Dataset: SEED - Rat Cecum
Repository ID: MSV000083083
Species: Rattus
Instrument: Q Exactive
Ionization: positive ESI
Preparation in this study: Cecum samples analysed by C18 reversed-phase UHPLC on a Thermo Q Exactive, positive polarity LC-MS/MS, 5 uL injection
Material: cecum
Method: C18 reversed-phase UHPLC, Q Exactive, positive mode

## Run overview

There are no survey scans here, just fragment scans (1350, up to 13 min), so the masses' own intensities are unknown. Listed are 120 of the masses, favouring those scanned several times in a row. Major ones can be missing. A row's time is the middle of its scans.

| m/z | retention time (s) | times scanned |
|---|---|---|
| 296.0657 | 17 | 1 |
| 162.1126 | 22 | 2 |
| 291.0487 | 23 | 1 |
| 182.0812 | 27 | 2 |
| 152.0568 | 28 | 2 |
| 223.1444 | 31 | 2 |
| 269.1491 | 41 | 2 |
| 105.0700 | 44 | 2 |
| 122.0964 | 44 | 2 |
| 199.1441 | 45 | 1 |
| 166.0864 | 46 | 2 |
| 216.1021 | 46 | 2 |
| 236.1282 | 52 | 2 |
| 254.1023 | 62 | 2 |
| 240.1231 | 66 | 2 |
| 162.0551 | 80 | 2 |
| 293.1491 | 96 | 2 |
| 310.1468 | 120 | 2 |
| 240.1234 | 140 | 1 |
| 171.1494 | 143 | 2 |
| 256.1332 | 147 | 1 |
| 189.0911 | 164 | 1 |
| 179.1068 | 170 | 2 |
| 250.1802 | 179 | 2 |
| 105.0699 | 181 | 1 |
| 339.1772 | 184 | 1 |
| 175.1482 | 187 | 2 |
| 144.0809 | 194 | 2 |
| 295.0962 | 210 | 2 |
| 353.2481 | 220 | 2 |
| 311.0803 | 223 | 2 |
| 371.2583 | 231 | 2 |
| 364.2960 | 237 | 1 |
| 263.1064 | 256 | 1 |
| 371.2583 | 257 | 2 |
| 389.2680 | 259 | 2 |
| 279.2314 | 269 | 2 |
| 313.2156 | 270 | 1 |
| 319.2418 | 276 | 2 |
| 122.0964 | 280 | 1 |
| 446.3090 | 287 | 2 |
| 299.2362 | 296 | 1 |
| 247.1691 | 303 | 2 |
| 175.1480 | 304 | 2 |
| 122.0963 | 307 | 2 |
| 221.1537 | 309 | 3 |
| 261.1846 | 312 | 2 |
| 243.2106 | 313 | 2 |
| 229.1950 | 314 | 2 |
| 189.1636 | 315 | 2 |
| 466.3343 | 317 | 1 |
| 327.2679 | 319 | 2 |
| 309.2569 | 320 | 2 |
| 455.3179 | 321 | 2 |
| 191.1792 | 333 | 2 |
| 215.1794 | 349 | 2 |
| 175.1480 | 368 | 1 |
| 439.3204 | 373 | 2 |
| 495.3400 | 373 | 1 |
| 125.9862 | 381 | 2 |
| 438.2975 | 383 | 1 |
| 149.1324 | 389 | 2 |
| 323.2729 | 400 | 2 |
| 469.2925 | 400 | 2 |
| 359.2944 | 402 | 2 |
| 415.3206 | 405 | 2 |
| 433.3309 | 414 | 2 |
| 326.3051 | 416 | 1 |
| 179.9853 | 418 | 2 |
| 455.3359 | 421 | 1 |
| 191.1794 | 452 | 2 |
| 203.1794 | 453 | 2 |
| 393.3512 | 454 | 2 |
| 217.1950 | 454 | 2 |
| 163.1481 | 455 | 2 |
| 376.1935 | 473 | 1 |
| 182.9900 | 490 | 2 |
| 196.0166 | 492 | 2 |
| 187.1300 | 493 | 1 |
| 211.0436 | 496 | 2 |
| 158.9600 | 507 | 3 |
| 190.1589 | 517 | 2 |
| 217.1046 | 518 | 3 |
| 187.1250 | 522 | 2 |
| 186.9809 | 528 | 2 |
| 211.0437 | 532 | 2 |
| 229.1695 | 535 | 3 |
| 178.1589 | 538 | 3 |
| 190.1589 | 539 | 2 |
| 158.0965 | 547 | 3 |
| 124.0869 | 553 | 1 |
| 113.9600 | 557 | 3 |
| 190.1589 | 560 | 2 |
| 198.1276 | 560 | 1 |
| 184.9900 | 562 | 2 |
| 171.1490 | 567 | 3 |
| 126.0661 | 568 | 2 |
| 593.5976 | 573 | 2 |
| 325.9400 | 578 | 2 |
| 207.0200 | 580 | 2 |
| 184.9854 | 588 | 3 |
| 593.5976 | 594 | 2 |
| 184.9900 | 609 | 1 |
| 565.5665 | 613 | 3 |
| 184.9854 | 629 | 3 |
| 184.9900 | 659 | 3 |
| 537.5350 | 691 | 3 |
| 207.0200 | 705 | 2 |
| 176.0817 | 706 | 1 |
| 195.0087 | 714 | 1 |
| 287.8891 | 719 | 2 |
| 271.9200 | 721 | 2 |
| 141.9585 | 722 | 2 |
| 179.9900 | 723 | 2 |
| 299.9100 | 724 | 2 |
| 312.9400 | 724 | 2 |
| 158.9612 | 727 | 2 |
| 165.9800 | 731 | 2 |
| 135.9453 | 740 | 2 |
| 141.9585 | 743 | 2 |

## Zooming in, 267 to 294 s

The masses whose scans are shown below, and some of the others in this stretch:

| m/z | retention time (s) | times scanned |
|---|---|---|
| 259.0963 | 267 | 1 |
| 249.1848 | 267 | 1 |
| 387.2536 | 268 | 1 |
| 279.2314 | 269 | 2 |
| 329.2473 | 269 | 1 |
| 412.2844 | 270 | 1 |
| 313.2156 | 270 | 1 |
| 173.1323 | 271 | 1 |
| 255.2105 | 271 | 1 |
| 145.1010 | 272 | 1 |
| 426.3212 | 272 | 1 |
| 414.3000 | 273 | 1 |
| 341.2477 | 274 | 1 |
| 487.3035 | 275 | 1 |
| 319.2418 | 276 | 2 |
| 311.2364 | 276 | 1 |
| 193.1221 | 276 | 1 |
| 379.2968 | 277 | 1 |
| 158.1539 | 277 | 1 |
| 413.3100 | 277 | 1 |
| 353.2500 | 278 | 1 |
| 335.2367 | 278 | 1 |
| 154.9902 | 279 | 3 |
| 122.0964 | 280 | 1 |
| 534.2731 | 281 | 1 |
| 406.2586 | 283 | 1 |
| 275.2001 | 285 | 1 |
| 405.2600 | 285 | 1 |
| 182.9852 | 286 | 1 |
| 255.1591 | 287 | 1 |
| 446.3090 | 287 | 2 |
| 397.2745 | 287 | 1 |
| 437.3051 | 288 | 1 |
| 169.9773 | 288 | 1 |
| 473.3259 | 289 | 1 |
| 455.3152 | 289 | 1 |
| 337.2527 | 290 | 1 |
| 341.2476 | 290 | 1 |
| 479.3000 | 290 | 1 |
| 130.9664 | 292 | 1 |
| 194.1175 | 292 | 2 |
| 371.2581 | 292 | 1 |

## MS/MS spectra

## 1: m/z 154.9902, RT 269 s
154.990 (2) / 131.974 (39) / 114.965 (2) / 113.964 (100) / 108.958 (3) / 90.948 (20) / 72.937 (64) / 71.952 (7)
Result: Reads as inorganic or metal-containing ion. Confidence 0.80.

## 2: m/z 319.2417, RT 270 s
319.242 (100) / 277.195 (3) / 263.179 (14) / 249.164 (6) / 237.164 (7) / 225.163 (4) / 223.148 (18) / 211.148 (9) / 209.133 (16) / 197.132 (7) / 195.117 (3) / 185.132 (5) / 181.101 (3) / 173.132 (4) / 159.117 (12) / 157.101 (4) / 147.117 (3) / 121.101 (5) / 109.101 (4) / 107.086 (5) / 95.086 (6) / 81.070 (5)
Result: Tentative composition C24H31+. This scan alone may not settle the call. Confidence 0.68.
Assigned peaks:
m/z 81.070 C6H9+
m/z 95.086 C7H11+
m/z 107.086 C8H11+
m/z 109.101 C8H13+
m/z 121.101 C9H13+
m/z 147.117 C11H15+
m/z 157.101 C12H13+
m/z 159.117 C12H15+
m/z 173.132 C13H17+
m/z 181.101 C14H13+
m/z 185.132 C14H17+
m/z 195.117 C15H15+
m/z 197.132 C15H17+
m/z 209.133 C16H17+
m/z 211.148 C16H19+
m/z 223.148 C17H19+ (C7H12 lost)
m/z 225.163 C17H21+ (C7H10 lost)
m/z 237.164 C18H21+ (C6H10 lost)
m/z 249.164 C19H21+ (C5H10 lost)
m/z 263.179 C20H23+ (C4H8 lost)
m/z 277.195 C21H25+ (C3H6 lost)
m/z 319.242 precursor

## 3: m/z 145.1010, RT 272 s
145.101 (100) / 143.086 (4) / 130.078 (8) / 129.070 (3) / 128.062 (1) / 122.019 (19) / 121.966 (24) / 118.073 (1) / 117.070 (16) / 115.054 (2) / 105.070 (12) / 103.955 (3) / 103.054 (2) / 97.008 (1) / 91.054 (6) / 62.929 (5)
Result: Ion formula C11H13+; adduct and structure open. This scan alone may not settle the call.

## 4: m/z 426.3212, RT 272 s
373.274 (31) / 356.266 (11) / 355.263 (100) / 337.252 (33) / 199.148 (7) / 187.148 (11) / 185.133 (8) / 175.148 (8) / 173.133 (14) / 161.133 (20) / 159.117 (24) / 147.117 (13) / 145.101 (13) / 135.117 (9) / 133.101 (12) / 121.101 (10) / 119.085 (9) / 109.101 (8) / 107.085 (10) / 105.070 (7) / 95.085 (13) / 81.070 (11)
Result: [M+NH4]+ of C24H40O5, probably Muricholic acid, CC(CCC(=O)O)C1CCC2C3C(O)C(O)C4CC(O)CCC4(C)C3CCC12C. Confidence 0.73. Class: Steroids and steroid derivatives.
Assigned peaks:
m/z 81.070 C6H9+
m/z 95.085 C7H11+
m/z 105.070 C8H9+
m/z 107.085 C8H11+
m/z 109.101 C8H13+
m/z 119.085 C9H11+
m/z 121.101 C9H13+
m/z 133.101 C10H13+
m/z 135.117 C10H15+
m/z 145.101 C11H13+
m/z 147.117 C11H15+
m/z 159.117 C12H15+
m/z 161.133 C12H17+
m/z 173.133 C13H17+
m/z 175.148 C13H19+
m/z 185.133 C14H17+
m/z 187.148 C14H19+
m/z 199.148 C15H19+
m/z 337.252 C24H33O+
m/z 355.263 C24H35O2+
m/z 373.274 C24H37O3+ (2 H2O + NH3 lost)
Possible structures for C24H40O5 [M+NH4]+ (probability):
Muricholic acid, CC(CCC(=O)O)C1CCC2C3C(O)C(O)C4CC(O)CCC4(C)C3CCC12C: 0.73
CC(CCC(=O)O)C1CCC2C3C(O)CC4CC(O)CCC4(C)C3C(O)CC12C: 0.05
other: 0.22

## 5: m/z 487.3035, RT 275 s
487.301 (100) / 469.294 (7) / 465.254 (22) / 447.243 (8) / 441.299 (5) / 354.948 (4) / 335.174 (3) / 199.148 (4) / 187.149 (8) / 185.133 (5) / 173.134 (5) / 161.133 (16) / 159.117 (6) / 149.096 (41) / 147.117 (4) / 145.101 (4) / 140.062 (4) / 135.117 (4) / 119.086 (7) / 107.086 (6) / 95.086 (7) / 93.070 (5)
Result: Precursor loses H2O to 469.294, CH2O2 to 441.299. Low-mass fragments fit 161.133 C12H17+, 159.117 C12H15+, 149.096 C10H13O+, 147.117 C11H15+, 145.101 C11H13+, 135.117 C10H15+, 119.086 C9H11+, 107.086 C8H11+, 95.086 C7H11+, 93.070 C7H9+. Formula: undetermined. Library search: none.

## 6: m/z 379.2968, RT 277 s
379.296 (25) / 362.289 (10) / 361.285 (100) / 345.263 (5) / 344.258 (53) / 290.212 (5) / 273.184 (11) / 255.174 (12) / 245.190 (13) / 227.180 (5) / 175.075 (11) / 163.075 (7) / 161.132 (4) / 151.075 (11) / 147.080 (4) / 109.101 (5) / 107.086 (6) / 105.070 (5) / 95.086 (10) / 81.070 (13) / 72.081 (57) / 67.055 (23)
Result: Likely formula C22H38N2O3 ([M+H]+, ion C22H39N2O3+). Confidence 0.89.
Assigned peaks:
m/z 67.055 C5H7+
m/z 72.081 C4H10N+
m/z 81.070 C6H9+
m/z 95.086 C7H11+
m/z 105.070 C8H9+
m/z 107.086 C8H11+
m/z 109.101 C8H13+
m/z 147.080 C10H11O+
m/z 151.075 C9H11O2+
m/z 161.132 C12H17+
m/z 163.075 C10H11O2+
m/z 175.075 C11H11O2+
m/z 245.190 C17H25O+
m/z 290.212 C18H28NO2+ (C4H11NO lost)
m/z 344.258 C22H34NO2+ (H2O + NH3 lost)
m/z 361.285 C22H37N2O2+ (H2O lost)
m/z 379.296 precursor

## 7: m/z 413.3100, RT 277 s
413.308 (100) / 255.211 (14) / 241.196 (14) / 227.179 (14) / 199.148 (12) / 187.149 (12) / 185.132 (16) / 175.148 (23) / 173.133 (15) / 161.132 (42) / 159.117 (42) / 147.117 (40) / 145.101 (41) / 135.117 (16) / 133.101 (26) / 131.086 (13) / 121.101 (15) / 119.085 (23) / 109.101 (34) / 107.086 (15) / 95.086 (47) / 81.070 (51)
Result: Low-mass fragments fit 173.133 C13H17+, 161.132 C12H17+, 159.117 C12H15+, 147.117 C11H15+, 145.101 C11H13+, 135.117 C10H15+, 133.101 C10H13+, 131.086 C10H11+, 121.101 C9H13+, 119.085 C9H11+, 109.101 C8H13+, 107.086 C8H11+, 95.086 C7H11+, 81.070 C6H9+. Formula: undetermined. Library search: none.

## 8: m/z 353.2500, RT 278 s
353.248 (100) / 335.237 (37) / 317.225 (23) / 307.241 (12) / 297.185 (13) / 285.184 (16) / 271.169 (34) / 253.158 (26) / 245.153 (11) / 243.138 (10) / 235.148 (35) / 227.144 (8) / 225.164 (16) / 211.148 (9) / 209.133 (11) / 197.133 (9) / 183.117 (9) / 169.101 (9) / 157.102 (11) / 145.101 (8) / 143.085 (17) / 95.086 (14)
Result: Tentative composition C24H33O2+. Confidence 0.80.
Assigned peaks:
m/z 95.086 C7H11+
m/z 143.085 C11H11+
m/z 145.101 C11H13+
m/z 157.102 C12H13+
m/z 169.101 C13H13+
m/z 183.117 C14H15+
m/z 197.133 C15H17+
m/z 209.133 C16H17+
m/z 211.148 C16H19+
m/z 225.164 C17H21+
m/z 227.144 C16H19O+
m/z 235.148 C18H19+
m/z 243.138 C16H19O2+
m/z 245.153 C16H21O2+
m/z 253.158 C18H21O+
m/z 271.169 C18H23O2+ (C6H10 lost)
m/z 285.184 C19H25O2+ (C5H8 lost)
m/z 297.185 C20H25O2+ (C4H8 lost)
m/z 307.241 C23H31+ (CH2O2 lost)
m/z 317.225 C24H29+ (2 H2O lost)
m/z 335.237 C24H31O+ (H2O lost)
m/z 353.248 precursor

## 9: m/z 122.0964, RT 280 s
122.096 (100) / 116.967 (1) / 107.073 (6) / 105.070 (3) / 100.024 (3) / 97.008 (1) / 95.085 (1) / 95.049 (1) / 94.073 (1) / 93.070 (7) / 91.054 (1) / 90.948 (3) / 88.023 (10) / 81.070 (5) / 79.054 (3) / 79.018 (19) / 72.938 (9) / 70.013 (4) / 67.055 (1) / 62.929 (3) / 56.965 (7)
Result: Likely formula C8H11N ([M+H]+, ion C8H12N+).

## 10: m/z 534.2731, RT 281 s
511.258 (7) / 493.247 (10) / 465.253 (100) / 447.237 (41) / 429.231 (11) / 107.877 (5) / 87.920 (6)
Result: Formula candidates: C25H44NO9S+, score 0.31. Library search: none.

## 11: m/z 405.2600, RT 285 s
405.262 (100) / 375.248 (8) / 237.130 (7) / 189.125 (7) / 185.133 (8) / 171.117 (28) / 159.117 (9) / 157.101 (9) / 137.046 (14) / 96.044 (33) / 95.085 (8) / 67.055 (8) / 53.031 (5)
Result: Low-mass fragments fit 171.117 C13H15+, 159.117 C12H15+, 157.101 C12H13+, 137.046 C5H5N4O+, 96.044 C5H6NO+, 95.085 C7H11+. Formula: undetermined. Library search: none.

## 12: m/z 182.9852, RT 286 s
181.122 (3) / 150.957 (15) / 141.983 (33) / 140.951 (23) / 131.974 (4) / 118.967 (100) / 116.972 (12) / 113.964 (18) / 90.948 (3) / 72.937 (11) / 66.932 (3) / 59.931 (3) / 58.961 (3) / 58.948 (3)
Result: Reads as inorganic or metal-containing ion. Confidence 0.80.

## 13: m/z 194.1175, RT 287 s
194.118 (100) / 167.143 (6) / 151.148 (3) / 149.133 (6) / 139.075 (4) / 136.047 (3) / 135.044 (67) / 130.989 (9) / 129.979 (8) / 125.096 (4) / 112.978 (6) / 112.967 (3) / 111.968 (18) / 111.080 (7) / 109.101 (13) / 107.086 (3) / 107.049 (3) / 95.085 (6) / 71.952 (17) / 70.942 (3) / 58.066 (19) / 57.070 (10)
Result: Likely formula C11H16NO2 ([M]+, ion C11H16NO2+). Confidence 0.78.
Assigned peaks:
m/z 57.070 C4H9+
m/z 58.066 C3H8N+
m/z 95.085 C7H11+ (C4H5NO2 lost)
m/z 107.049 C7H7O+ (C4H9NO lost)
m/z 109.101 C8H13+ (C3H3NO2 lost)
m/z 111.080 C7H11O+ (C4H5NO lost)
m/z 125.096 C8H13O+ (C3H3NO lost)
m/z 135.044 C8H7O2+ (C3H9N lost)
m/z 139.075 C8H11O2+ (C3H5N lost)
m/z 194.118 precursor
Possible structures for C11H16NO2 [M]+ (probability):
(4-carboxyphenyl)methyl-trimethylazanium, C[N+](C)(C)Cc1ccc(C(=O)O)cc1: 0.48
(3-carboxyphenyl)methyl-trimethylazanium, C[N+](C)(C)Cc1cccc(C(=O)O)c1: 0.03
other: 0.49

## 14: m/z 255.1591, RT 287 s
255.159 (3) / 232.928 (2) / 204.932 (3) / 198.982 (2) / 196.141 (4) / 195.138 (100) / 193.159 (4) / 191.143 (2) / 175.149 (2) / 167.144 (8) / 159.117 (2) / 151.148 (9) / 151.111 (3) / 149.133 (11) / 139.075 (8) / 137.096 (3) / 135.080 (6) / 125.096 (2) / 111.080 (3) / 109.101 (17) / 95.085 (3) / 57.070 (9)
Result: Likely formula C14H22O4 ([M+H]+, ion C14H23O4+). Confidence 0.90.
Assigned peaks:
m/z 57.070 C4H9+
m/z 109.101 C8H13+
m/z 135.080 C9H11O+
m/z 139.075 C8H11O2+
m/z 149.133 C11H17+
m/z 151.148 C11H19+
m/z 167.144 C11H19O+ (C3H4O3 lost)
m/z 195.138 C12H19O2+ (C2H4O2 lost)
m/z 255.159 precursor

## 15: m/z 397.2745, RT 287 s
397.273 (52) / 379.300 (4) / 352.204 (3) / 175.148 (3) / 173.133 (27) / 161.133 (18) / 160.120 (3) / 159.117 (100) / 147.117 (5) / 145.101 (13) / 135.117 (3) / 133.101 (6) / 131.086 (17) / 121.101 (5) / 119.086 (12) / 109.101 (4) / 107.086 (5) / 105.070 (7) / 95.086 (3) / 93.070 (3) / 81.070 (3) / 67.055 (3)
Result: Tentative composition C26H37O3+. Confidence 0.58.
Assigned peaks:
m/z 105.070 C8H9+
m/z 107.086 C8H11+
m/z 119.086 C9H11+
m/z 121.101 C9H13+
m/z 131.086 C10H11+
m/z 133.101 C10H13+
m/z 145.101 C11H13+
m/z 147.117 C11H15+
m/z 159.117 C12H15+
m/z 161.133 C12H17+
m/z 173.133 C13H17+
m/z 397.273 precursor

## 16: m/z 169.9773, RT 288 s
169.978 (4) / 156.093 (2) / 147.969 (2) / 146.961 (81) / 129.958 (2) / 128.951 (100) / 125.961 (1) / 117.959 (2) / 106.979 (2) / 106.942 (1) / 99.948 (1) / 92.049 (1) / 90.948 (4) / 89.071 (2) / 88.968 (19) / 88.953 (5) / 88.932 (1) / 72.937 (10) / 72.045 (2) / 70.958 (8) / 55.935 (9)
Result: Reads as inorganic or metal-containing ion. Confidence 0.80.

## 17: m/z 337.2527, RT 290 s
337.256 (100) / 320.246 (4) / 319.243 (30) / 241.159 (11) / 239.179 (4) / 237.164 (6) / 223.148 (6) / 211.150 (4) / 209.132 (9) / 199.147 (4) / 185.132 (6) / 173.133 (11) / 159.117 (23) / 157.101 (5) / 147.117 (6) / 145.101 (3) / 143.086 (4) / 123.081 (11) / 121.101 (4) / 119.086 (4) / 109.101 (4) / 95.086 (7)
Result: Precursor loses H2O to 319.243. Formula candidates: C24H33O+, score 0.96. Assuming C24H33O+: peaks explained: 241.159 C17H21O+, 239.179 C18H23+, 237.164 C18H21+, 223.148 C17H19+, 209.132 C16H17+, 199.147 C15H19+, 185.132 C14H17+, 173.133 C13H17+, 159.117 C12H15+, 157.101 C12H13+, 147.117 C11H15+, 145.101 C11H13+, 143.086 C11H11+, 123.081 C8H11O+, 121.101 C9H13+, 119.086 C9H11+, 109.101 C8H13+, 95.086 C7H11+. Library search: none.

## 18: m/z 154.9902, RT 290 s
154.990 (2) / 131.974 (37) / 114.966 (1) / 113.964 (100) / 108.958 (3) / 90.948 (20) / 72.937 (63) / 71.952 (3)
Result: Reads as inorganic or metal-containing ion. Confidence 0.80.

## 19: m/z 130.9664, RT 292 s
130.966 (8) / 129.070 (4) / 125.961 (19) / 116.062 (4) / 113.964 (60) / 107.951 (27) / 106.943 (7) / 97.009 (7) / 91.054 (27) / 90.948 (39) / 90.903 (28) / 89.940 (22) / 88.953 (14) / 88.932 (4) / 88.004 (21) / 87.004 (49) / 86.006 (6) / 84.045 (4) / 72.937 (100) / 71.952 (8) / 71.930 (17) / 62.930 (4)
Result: Reads as inorganic or metal-containing ion. Confidence 0.80.

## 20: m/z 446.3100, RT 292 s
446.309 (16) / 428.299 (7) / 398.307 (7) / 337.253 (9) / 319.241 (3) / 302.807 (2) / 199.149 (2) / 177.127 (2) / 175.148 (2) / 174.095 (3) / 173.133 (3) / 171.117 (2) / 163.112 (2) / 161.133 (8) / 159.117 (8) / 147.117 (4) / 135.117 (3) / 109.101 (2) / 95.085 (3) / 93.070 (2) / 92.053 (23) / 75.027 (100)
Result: Tentative composition C27H44NO2S+. Confidence 0.72.
Assigned peaks:
m/z 75.027 C3H7S+
m/z 92.053 C3H10NS+
m/z 159.117 C12H15+
m/z 161.133 C12H17+
m/z 337.253 C24H33O+
m/z 398.307 C26H40NO2+ (CH4S lost)
m/z 428.299 C27H42NOS+ (H2O lost)
m/z 446.309 precursor
Possible structures (probability):
CSCCNC(=O)CCC(C)C1CCC2C3C(O)C(O)C4CC(O)CCC4(C)C3CCC12C as [M+H-2H2O]+: 0.17
CSCCNC(=O)CCC(C)C1CCC2C3C(O)CC4CC(=O)CCC4(C)C3CCC12C as [M+H-H2O]+ (in silico): 0.06
other: 0.77

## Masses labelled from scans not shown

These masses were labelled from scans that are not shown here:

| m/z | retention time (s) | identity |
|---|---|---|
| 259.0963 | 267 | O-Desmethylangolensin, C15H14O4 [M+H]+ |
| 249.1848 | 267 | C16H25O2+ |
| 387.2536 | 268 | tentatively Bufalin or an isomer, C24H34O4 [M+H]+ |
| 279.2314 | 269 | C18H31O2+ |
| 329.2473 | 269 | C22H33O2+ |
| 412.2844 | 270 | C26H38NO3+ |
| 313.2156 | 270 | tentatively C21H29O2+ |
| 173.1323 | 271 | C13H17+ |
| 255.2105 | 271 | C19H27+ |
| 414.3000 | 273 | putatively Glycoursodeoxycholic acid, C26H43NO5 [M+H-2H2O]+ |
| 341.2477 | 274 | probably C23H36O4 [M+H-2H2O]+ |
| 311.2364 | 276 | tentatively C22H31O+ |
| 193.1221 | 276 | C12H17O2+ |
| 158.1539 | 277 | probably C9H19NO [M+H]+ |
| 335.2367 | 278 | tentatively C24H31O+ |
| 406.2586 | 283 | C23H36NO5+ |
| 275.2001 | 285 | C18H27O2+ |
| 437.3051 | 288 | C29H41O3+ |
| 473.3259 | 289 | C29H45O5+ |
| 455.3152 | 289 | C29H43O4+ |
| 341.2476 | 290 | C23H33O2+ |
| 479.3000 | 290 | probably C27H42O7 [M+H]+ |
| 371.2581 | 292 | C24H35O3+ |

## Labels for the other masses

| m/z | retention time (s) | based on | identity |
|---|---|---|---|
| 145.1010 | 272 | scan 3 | probably C11H13+ |
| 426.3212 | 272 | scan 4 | likely Muricholic acid, C24H40O5 [M+NH4]+ |
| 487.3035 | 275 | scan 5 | unknown |
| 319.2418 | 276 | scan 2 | tentatively C24H31+ |
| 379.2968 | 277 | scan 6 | probably C22H38N2O3 [M+H]+ |
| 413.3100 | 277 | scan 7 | unknown |
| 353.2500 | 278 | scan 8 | tentatively C24H33O2+ |
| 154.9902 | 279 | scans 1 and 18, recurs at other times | probably an inorganic or metal-containing ion (perhaps background, or a peak's tail) |
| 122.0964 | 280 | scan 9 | probably C8H11N [M+H]+ |
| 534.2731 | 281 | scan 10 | unknown |
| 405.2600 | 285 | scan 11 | unknown |
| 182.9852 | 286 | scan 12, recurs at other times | probably an inorganic or metal-containing ion (perhaps background, or a peak's tail) |
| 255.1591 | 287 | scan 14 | probably C14H22O4 [M+H]+ |
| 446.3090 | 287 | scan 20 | tentatively C27H44NO2S+ |
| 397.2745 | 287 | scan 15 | tentatively C26H37O3+ |
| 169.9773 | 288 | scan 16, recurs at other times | probably an inorganic or metal-containing ion (perhaps background, or a peak's tail) |
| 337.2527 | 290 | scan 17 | unknown |
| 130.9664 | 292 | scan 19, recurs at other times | probably an inorganic or metal-containing ion (perhaps background, or a peak's tail) |
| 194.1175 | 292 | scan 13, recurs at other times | probably C11H16NO2 [M]+ (perhaps background, or a peak's tail) |